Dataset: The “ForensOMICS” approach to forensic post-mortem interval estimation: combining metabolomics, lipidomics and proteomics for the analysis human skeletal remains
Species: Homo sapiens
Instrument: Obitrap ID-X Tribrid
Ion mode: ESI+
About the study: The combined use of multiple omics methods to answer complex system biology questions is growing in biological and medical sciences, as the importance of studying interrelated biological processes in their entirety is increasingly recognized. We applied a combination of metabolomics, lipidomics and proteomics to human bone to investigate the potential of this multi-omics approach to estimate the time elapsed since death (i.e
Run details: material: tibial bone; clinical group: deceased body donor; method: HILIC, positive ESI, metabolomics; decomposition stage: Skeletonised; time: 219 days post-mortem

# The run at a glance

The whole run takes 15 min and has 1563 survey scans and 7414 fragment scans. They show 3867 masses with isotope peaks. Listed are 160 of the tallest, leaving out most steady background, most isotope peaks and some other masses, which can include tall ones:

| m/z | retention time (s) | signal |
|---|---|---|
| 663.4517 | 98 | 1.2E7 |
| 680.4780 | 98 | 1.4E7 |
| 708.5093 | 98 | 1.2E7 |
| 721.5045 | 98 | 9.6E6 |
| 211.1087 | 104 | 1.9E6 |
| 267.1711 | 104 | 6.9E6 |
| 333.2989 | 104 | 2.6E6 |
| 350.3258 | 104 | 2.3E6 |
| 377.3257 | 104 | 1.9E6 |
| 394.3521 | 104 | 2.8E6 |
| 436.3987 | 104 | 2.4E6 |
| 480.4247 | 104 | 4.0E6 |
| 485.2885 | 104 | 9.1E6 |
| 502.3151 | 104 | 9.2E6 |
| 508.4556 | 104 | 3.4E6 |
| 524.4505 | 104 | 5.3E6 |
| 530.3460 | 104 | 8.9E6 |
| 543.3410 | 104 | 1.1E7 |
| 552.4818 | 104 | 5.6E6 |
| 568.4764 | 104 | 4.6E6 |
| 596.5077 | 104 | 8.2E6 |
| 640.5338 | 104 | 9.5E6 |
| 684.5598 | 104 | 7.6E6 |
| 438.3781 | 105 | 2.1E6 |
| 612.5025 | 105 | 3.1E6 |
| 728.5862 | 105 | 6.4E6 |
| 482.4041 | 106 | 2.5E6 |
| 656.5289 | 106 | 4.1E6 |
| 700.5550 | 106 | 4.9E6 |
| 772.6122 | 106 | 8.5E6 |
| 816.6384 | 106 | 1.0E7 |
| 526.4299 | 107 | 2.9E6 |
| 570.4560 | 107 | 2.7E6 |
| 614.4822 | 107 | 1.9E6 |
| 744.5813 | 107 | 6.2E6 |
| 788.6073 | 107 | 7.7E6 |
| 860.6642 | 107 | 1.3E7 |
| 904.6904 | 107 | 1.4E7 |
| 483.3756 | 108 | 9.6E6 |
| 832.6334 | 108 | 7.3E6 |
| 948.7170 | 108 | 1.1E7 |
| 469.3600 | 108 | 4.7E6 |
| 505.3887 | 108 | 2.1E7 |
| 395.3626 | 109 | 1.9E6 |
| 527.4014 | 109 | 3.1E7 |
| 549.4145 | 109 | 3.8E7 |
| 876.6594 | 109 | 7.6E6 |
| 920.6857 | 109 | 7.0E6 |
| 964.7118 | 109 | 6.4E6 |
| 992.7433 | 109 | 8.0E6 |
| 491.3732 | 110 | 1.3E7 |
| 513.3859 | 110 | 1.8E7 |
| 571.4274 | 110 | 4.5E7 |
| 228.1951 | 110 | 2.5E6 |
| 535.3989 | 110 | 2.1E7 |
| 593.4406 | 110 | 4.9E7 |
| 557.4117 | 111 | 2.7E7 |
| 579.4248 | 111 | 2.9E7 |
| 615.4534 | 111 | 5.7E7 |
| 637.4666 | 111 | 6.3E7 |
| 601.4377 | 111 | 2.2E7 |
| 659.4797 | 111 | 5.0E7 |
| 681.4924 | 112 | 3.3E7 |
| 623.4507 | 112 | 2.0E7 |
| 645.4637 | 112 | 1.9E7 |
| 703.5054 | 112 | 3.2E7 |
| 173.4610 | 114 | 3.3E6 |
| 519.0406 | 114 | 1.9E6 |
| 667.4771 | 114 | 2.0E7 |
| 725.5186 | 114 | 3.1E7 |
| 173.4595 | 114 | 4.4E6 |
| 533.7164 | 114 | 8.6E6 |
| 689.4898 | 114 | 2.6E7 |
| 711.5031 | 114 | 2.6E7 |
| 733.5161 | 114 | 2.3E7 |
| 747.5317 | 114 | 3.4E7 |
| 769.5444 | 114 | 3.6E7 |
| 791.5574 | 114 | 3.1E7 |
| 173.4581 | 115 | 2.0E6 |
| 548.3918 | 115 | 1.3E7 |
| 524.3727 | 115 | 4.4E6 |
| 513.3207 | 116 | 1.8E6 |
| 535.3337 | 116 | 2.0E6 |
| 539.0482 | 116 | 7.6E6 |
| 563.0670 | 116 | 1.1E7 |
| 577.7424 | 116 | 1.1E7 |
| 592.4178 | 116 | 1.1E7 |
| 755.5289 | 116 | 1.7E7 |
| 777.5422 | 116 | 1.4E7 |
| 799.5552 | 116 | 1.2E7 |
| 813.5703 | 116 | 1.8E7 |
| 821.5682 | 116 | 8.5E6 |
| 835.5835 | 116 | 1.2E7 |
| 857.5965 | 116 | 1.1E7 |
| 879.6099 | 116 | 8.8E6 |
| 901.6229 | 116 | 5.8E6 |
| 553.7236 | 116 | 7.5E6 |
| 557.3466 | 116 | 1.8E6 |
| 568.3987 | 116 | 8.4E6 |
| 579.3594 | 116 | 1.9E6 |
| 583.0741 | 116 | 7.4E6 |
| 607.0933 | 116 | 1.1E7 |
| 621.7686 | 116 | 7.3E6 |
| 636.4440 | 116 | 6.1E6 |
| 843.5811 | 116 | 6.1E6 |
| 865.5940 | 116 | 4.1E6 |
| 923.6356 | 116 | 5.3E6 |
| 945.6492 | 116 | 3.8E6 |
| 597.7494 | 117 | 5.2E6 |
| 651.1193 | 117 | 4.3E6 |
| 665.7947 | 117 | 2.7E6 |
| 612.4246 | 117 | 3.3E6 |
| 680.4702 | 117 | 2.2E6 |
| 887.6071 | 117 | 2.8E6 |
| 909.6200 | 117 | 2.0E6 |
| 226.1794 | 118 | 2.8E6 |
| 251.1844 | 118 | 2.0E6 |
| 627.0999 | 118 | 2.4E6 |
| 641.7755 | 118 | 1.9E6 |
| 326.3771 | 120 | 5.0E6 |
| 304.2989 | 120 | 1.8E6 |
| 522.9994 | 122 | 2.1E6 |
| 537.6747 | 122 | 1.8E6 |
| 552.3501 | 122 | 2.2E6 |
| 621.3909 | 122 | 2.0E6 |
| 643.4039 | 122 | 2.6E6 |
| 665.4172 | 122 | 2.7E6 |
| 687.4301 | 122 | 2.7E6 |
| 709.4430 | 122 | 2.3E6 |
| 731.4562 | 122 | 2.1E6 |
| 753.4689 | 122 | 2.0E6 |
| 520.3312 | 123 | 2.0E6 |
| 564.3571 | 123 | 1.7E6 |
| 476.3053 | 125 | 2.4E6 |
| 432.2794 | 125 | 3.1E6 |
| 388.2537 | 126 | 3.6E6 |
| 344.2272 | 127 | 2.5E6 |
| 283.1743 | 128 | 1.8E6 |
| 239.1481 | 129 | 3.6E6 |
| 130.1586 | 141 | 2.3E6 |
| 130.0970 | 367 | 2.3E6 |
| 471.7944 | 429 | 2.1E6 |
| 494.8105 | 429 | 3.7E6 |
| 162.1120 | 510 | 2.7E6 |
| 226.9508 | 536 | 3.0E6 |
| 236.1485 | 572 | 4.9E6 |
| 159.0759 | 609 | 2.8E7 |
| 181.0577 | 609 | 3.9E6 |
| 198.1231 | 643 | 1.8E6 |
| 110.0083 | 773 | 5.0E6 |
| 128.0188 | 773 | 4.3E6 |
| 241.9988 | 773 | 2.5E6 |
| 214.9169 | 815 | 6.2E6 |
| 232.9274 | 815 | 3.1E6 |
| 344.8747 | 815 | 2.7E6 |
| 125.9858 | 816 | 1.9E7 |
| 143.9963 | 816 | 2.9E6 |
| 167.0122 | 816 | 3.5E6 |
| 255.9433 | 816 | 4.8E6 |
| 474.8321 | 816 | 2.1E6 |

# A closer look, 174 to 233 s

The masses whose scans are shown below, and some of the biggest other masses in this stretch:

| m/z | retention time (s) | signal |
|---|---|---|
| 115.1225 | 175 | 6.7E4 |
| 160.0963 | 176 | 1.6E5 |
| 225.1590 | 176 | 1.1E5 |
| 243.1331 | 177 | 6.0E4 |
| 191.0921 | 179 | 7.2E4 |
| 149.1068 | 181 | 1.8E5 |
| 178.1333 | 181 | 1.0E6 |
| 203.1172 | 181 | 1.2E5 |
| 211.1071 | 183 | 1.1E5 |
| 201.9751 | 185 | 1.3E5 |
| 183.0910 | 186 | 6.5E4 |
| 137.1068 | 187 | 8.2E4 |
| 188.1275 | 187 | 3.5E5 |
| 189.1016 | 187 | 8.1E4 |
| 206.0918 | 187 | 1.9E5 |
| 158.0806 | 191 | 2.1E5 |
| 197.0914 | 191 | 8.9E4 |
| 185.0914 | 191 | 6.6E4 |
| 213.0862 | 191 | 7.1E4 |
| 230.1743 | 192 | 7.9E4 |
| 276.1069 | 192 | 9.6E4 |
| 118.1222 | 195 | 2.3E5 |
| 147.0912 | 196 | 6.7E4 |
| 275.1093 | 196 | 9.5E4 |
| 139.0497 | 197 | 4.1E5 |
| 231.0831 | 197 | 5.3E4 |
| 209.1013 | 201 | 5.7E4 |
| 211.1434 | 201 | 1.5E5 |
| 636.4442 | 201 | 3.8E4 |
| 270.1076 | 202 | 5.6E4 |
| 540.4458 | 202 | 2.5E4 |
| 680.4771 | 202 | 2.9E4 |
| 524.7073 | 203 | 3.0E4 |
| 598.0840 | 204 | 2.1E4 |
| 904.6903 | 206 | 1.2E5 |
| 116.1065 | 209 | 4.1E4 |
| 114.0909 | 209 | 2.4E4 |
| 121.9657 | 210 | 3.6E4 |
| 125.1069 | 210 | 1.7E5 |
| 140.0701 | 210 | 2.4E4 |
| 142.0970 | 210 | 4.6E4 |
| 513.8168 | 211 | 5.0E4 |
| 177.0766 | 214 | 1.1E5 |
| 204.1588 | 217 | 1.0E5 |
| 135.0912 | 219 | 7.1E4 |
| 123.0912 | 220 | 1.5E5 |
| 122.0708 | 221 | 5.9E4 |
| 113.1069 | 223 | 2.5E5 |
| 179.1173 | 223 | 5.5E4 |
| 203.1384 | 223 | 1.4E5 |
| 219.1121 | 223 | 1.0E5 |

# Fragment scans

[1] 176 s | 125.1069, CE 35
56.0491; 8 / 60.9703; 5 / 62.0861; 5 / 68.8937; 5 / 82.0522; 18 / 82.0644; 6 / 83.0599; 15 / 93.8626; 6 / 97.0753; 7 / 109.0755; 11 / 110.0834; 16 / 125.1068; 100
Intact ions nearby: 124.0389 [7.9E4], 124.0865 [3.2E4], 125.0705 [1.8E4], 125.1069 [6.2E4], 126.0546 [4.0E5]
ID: Ion formula C7H13N2+; adduct and structure open. Confidence 0.98.
Fragment ions: m/z 56.0491 C3H6N+ (C4H7N lost); m/z 82.0644 C5H8N+ (C2H5N lost); m/z 83.0599 C4H7N2+ (C3H6 lost); m/z 97.0753 C5H9N2+ (C2H4 lost); m/z 109.0755 C6H9N2+ (CH4 lost); m/z 125.1068 precursor

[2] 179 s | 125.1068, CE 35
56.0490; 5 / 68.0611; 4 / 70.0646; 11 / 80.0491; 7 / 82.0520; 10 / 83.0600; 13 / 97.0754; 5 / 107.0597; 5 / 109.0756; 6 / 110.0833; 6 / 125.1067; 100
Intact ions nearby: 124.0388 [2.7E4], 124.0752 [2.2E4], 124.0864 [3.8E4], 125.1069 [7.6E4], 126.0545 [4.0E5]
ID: Ion formula C7H13N2+; adduct and structure open. Confidence 1.00.
Fragment ions: m/z 56.0490 C3H6N+ (C4H7N lost); m/z 70.0646 C4H8N+ (C3H5N lost); m/z 80.0491 C5H6N+ (C2H7N lost); m/z 83.0600 C4H7N2+ (C3H6 lost); m/z 97.0754 C5H9N2+ (C2H4 lost); m/z 109.0756 C6H9N2+ (CH4 lost); m/z 125.1067 precursor

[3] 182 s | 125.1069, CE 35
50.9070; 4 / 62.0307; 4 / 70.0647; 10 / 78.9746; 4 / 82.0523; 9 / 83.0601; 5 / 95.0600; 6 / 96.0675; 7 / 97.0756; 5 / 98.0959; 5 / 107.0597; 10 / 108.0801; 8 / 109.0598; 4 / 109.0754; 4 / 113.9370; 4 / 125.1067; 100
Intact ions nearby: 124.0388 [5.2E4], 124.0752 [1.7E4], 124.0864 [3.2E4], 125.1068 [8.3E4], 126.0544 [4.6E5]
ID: Ion formula C7H13N2+; adduct and structure open. Confidence 0.97.
Fragment ions: m/z 70.0647 C4H8N+ (C3H5N lost); m/z 83.0601 C4H7N2+ (C3H6 lost); m/z 95.0600 C5H7N2+ (C2H6 lost); m/z 97.0756 C5H9N2+ (C2H4 lost); m/z 98.0959 C6H12N+ (HCN lost); m/z 108.0801 C7H10N+ (NH3 lost); m/z 109.0754 C6H9N2+ (CH4 lost); m/z 125.1067 precursor

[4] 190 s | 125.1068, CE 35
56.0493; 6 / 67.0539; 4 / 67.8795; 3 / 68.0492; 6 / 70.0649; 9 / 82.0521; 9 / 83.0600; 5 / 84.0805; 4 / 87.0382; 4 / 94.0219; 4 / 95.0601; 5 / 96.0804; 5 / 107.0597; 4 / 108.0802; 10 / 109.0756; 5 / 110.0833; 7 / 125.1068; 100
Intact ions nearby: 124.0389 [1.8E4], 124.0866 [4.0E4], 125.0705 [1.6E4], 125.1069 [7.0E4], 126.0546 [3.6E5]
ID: Ion formula C7H13N2+; adduct and structure open. A better scan would help confirm this. Confidence 0.97.
Fragment ions: m/z 56.0493 C3H6N+ (C4H7N lost); m/z 67.0539 C5H7+ (C2H6N2 lost); m/z 68.0492 C4H6N+ (C3H7N lost); m/z 70.0649 C4H8N+ (C3H5N lost); m/z 83.0600 C4H7N2+ (C3H6 lost); m/z 84.0805 C5H10N+ (C2H3N lost); m/z 95.0601 C5H7N2+ (C2H6 lost); m/z 96.0804 C6H10N+ (CH3N lost); m/z 108.0802 C7H10N+ (NH3 lost); m/z 109.0756 C6H9N2+ (CH4 lost); m/z 125.1068 precursor

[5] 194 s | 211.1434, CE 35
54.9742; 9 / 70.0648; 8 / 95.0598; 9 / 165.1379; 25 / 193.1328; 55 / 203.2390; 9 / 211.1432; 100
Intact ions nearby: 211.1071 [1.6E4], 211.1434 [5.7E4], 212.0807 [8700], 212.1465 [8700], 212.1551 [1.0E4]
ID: Tentatively 8-(1H-imidazol-5-yl)octanoic acid, O=C(O)CCCCCCCc1cnc[nH]1 or a related isomer (C11H18N2O2, [M+H]+). Confidence 0.51.
Fragment ions: m/z 70.0648 C4H8N+; m/z 95.0598 C5H7N2+; m/z 165.1379 C10H17N2+ (CH2O2 lost); m/z 193.1328 C11H17N2O+ (H2O lost); m/z 211.1432 precursor
Candidates for C11H18N2O2 [M+H]+, with the chance of each: 8-(1H-imidazol-5-yl)octanoic acid, O=C(O)CCCCCCCc1cnc[nH]1 32%; none of these 68%

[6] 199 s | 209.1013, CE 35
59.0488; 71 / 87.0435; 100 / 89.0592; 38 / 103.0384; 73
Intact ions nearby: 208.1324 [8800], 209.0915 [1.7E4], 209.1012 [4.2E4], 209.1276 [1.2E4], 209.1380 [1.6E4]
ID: Ion formula C8H17O6+; adduct and structure open. Confidence 0.99.
Fragment ions: m/z 59.0488 C3H7O+; m/z 87.0435 C4H7O2+; m/z 89.0592 C4H9O2+; m/z 103.0384 C4H7O3+

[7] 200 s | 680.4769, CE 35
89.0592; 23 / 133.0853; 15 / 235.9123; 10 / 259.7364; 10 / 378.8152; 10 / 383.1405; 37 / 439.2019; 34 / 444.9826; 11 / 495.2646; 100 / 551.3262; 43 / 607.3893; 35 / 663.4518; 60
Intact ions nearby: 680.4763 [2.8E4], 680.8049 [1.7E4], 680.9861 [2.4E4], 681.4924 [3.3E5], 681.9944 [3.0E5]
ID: Likely formula C42H63O4P ([M+NH4]+, ion C42H67NO4P+). Confidence 0.86. The spectrum may be mixed.
Fragment ions: m/z 439.2019 C26H32O4P+; m/z 495.2646 C30H40O4P+; m/z 551.3262 C34H48O4P+; m/z 607.3893 C38H56O4P+ (C4H11N lost); m/z 663.4518 C42H64O4P+ (NH3 lost)

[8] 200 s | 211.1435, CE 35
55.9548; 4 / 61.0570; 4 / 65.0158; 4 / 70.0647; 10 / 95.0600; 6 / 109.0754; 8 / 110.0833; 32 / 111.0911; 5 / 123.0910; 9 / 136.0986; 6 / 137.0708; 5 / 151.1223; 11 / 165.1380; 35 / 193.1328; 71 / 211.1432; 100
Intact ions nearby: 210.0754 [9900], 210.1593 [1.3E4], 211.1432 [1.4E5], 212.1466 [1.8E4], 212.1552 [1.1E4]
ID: Likely formula C11H18N2O2 ([M+H]+, ion C11H19N2O2+). Confidence 0.97.
Fragment ions: m/z 70.0647 C4H8N+; m/z 95.0600 C5H7N2+; m/z 109.0754 C6H9N2+; m/z 111.0911 C6H11N2+; m/z 123.0910 C7H11N2+ (C4H8O2 lost); m/z 137.0708 C7H9N2O+ (C4H10O lost); m/z 151.1223 C9H15N2+ (C2H4O2 lost); m/z 165.1380 C10H17N2+ (CH2O2 lost); m/z 193.1328 C11H17N2O+ (H2O lost); m/z 211.1432 precursor

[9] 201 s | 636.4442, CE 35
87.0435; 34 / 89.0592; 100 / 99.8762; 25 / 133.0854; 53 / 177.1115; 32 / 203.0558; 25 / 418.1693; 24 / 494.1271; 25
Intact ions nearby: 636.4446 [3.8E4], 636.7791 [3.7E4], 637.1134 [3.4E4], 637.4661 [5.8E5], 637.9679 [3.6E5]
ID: Candidate ion formulas, none certain: C36H62NO8+, score 0.35.

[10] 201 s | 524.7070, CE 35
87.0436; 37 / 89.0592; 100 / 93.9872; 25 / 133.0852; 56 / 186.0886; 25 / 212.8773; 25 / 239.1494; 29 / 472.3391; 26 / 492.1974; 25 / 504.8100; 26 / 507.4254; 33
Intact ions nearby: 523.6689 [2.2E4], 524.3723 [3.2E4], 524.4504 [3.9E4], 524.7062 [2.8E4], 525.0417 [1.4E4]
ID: No confident match or formula. The spectrum may be mixed.

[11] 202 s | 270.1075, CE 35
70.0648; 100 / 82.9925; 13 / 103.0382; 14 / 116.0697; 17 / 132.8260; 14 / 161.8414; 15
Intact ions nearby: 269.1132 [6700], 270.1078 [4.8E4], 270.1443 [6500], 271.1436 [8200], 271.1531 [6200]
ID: Likely formula C11H15N3O5 ([M+H]+, ion C11H16N3O5+). A better scan would help confirm this. Confidence 0.80.
Fragment ions: m/z 70.0648 C4H8N+; m/z 103.0382 C4H7O3+; m/z 116.0697 C5H10NO2+
Candidates for C11H15N3O5 [M+H]+, with the chance of each: CN1CC(=O)N(CC(=O)N2CCCC2C(=O)O)C1=O 19%; none of these 81%

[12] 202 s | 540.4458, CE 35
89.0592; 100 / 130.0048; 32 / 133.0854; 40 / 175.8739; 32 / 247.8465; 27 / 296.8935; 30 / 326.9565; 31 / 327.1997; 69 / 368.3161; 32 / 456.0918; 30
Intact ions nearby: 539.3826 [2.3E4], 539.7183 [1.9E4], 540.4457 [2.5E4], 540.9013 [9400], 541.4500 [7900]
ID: Ion formula C28H62NO8+; adduct and structure open. A better scan would help confirm this.

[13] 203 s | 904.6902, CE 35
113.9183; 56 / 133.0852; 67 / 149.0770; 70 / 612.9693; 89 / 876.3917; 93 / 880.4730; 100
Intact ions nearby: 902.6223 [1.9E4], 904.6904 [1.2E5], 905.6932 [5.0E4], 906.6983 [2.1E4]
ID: Best ion formula, uncertain: C46H98NO15+. A better scan would help confirm this. Much of the strong signal is not assigned to this ion.

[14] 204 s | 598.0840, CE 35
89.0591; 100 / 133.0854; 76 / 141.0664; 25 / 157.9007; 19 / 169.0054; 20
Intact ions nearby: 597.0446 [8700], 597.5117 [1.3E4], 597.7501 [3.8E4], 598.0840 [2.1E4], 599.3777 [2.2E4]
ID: Unknown. The spectrum may be mixed.

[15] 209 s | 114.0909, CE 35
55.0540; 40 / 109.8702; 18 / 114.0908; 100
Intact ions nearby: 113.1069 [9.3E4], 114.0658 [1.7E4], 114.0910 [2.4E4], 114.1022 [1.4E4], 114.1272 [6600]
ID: Ion formula C6H12NO+; adduct and structure open. A better scan would help confirm this. Confidence 0.98. The spectrum may be mixed.
Fragment ions: m/z 55.0540 C4H7+ (C2H5NO lost); m/z 114.0908 precursor

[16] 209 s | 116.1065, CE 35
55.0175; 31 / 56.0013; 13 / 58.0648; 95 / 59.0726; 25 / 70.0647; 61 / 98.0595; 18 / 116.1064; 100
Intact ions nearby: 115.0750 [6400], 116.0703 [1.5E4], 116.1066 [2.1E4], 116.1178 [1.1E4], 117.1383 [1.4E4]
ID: [M]+ of C6H14NO, probably Acetonyltrimethylammonium, CC(=O)C[N+](C)(C)C. Confidence 0.72. The spectrum may be mixed.
Fragment ions: m/z 55.0175 C3H3O+; m/z 58.0648 C3H8N+ dimethyliminium; m/z 70.0647 C4H8N+ (C2H6O lost); m/z 116.1064 precursor
Candidates for C6H14NO [M]+, with the chance of each: Acetonyltrimethylammonium, CC(=O)C[N+](C)(C)C 72%; none of these 28%

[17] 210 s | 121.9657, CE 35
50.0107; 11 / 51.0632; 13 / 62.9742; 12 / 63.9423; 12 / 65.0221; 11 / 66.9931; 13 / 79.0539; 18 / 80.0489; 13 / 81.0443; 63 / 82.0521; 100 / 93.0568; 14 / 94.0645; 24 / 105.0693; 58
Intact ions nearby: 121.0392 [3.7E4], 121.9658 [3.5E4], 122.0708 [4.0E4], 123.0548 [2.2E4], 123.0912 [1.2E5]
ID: No confident match or formula. The spectrum may be mixed.

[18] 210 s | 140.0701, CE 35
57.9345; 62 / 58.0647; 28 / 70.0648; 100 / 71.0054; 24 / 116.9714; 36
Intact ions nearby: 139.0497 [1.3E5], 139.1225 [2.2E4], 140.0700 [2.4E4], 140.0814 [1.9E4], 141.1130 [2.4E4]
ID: Ion formula C7H10NO2+; adduct and structure open. Confidence 0.98.
Fragment ions: m/z 58.0647 C3H8N+ (C4H2O2 lost); m/z 70.0648 C4H8N+ (C3H2O2 lost)
Candidates for C7H11NO3 [M+H-H2O]+, with the chance of each: N-acetylproline, CC(=O)N1CCCC1C(=O)O 20%; none of these 80%

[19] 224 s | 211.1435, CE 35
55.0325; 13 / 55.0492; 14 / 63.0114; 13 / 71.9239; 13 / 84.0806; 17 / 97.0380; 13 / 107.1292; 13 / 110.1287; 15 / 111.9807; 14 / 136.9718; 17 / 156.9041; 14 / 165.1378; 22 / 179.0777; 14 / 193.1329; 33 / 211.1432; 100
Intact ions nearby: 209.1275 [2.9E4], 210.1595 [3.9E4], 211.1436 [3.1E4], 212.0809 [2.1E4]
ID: Best ion formula, uncertain: C11H19N2O2+.

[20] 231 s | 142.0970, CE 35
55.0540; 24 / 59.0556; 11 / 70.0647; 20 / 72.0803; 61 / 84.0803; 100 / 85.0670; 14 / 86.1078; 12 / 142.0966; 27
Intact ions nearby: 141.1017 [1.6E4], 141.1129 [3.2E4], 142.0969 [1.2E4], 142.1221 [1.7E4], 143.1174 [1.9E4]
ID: Likely formula C6H11N3O ([M+H]+, ion C6H12N3O+). Confidence 0.85. The spectrum may be mixed.
Fragment ions: m/z 55.0540 C4H7+ (C2H5N3O lost); m/z 70.0647 C4H8N+ (C2H4N2O lost); m/z 72.0803 C4H10N+ (C2H2N2O lost); m/z 84.0803 C5H10N+ (CH2N2O lost); m/z 142.0966 precursor
Candidates for C6H11N3O [M+H]+, with the chance of each: 2-amino-4-propan-2-yl-1,4-dihydroimidazol-5-one, CC(C)C1N=C(N)NC1=O 4%; 2-amino-4-propyl-1,4-dihydroimidazol-5-one, CCCC1N=C(N)NC1=O 3%; 4-amino-5-ethyl-5-methyl-1H-imidazol-2-one, CCC1(C)NC(=O)N=C1N 3%; 2-amino-4-ethyl-4-methyl-1H-imidazol-5-one, CCC1(C)N=C(N)NC1=O 3%; none of these 87%

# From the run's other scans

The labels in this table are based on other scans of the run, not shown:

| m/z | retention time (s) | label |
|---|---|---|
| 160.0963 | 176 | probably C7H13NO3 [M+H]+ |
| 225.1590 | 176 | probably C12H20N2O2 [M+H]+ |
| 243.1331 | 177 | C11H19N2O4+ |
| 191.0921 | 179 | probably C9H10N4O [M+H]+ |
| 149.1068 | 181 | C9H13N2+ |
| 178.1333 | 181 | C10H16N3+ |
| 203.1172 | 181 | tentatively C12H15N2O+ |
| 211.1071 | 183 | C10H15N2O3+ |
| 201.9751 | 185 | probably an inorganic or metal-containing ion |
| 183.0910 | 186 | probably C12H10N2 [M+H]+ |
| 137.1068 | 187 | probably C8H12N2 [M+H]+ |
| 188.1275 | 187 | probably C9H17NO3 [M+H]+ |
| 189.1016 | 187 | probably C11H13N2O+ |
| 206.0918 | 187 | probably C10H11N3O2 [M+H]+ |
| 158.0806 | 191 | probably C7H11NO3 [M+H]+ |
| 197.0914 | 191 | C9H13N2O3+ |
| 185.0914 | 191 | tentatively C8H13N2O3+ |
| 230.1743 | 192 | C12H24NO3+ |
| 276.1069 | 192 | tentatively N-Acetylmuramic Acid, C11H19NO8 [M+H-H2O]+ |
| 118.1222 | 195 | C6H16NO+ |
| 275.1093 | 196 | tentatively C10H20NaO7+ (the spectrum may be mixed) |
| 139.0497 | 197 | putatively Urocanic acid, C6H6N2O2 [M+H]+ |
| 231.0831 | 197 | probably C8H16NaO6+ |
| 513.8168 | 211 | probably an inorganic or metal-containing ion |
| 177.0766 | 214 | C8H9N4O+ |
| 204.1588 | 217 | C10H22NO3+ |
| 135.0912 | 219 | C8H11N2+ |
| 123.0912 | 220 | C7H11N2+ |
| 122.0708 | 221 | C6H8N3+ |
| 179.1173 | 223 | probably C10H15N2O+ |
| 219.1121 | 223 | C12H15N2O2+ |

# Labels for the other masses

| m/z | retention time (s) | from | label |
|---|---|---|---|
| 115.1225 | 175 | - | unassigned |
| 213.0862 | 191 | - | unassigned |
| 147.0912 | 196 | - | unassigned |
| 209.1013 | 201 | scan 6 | C8H17O6+ |
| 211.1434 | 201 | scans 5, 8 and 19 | tentatively 8-(1H-imidazol-5-yl)octanoic acid or an isomer, C11H18N2O2 [M+H]+ |
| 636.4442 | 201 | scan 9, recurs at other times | unassigned (perhaps background, or a peak's tail) |
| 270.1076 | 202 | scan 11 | probably C11H15N3O5 [M+H]+ |
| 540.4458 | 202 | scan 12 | probably C28H62NO8+ |
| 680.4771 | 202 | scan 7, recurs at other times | probably C42H63O4P [M+NH4]+ (the spectrum may be mixed) (perhaps background, or a peak's tail) |
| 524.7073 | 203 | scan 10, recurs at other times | unassigned (perhaps background, or a peak's tail) |
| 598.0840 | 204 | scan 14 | unassigned |
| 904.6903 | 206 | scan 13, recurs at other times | tentatively C46H98NO15+ (the spectrum may be mixed) (perhaps background, or a peak's tail) |
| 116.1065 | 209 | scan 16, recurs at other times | likely Acetonyltrimethylammonium, C6H14NO [M]+ (the spectrum may be mixed) (perhaps background, or a peak's tail) |
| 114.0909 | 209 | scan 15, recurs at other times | probably C6H12NO+ (the spectrum may be mixed) (perhaps background, or a peak's tail) |
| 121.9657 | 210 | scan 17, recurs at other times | unassigned (perhaps background, or a peak's tail) |
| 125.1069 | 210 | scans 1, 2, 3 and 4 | C7H13N2+ |
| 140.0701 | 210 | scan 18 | C7H10NO2+ |
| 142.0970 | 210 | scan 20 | probably C6H11N3O [M+H]+ (the spectrum may be mixed) |
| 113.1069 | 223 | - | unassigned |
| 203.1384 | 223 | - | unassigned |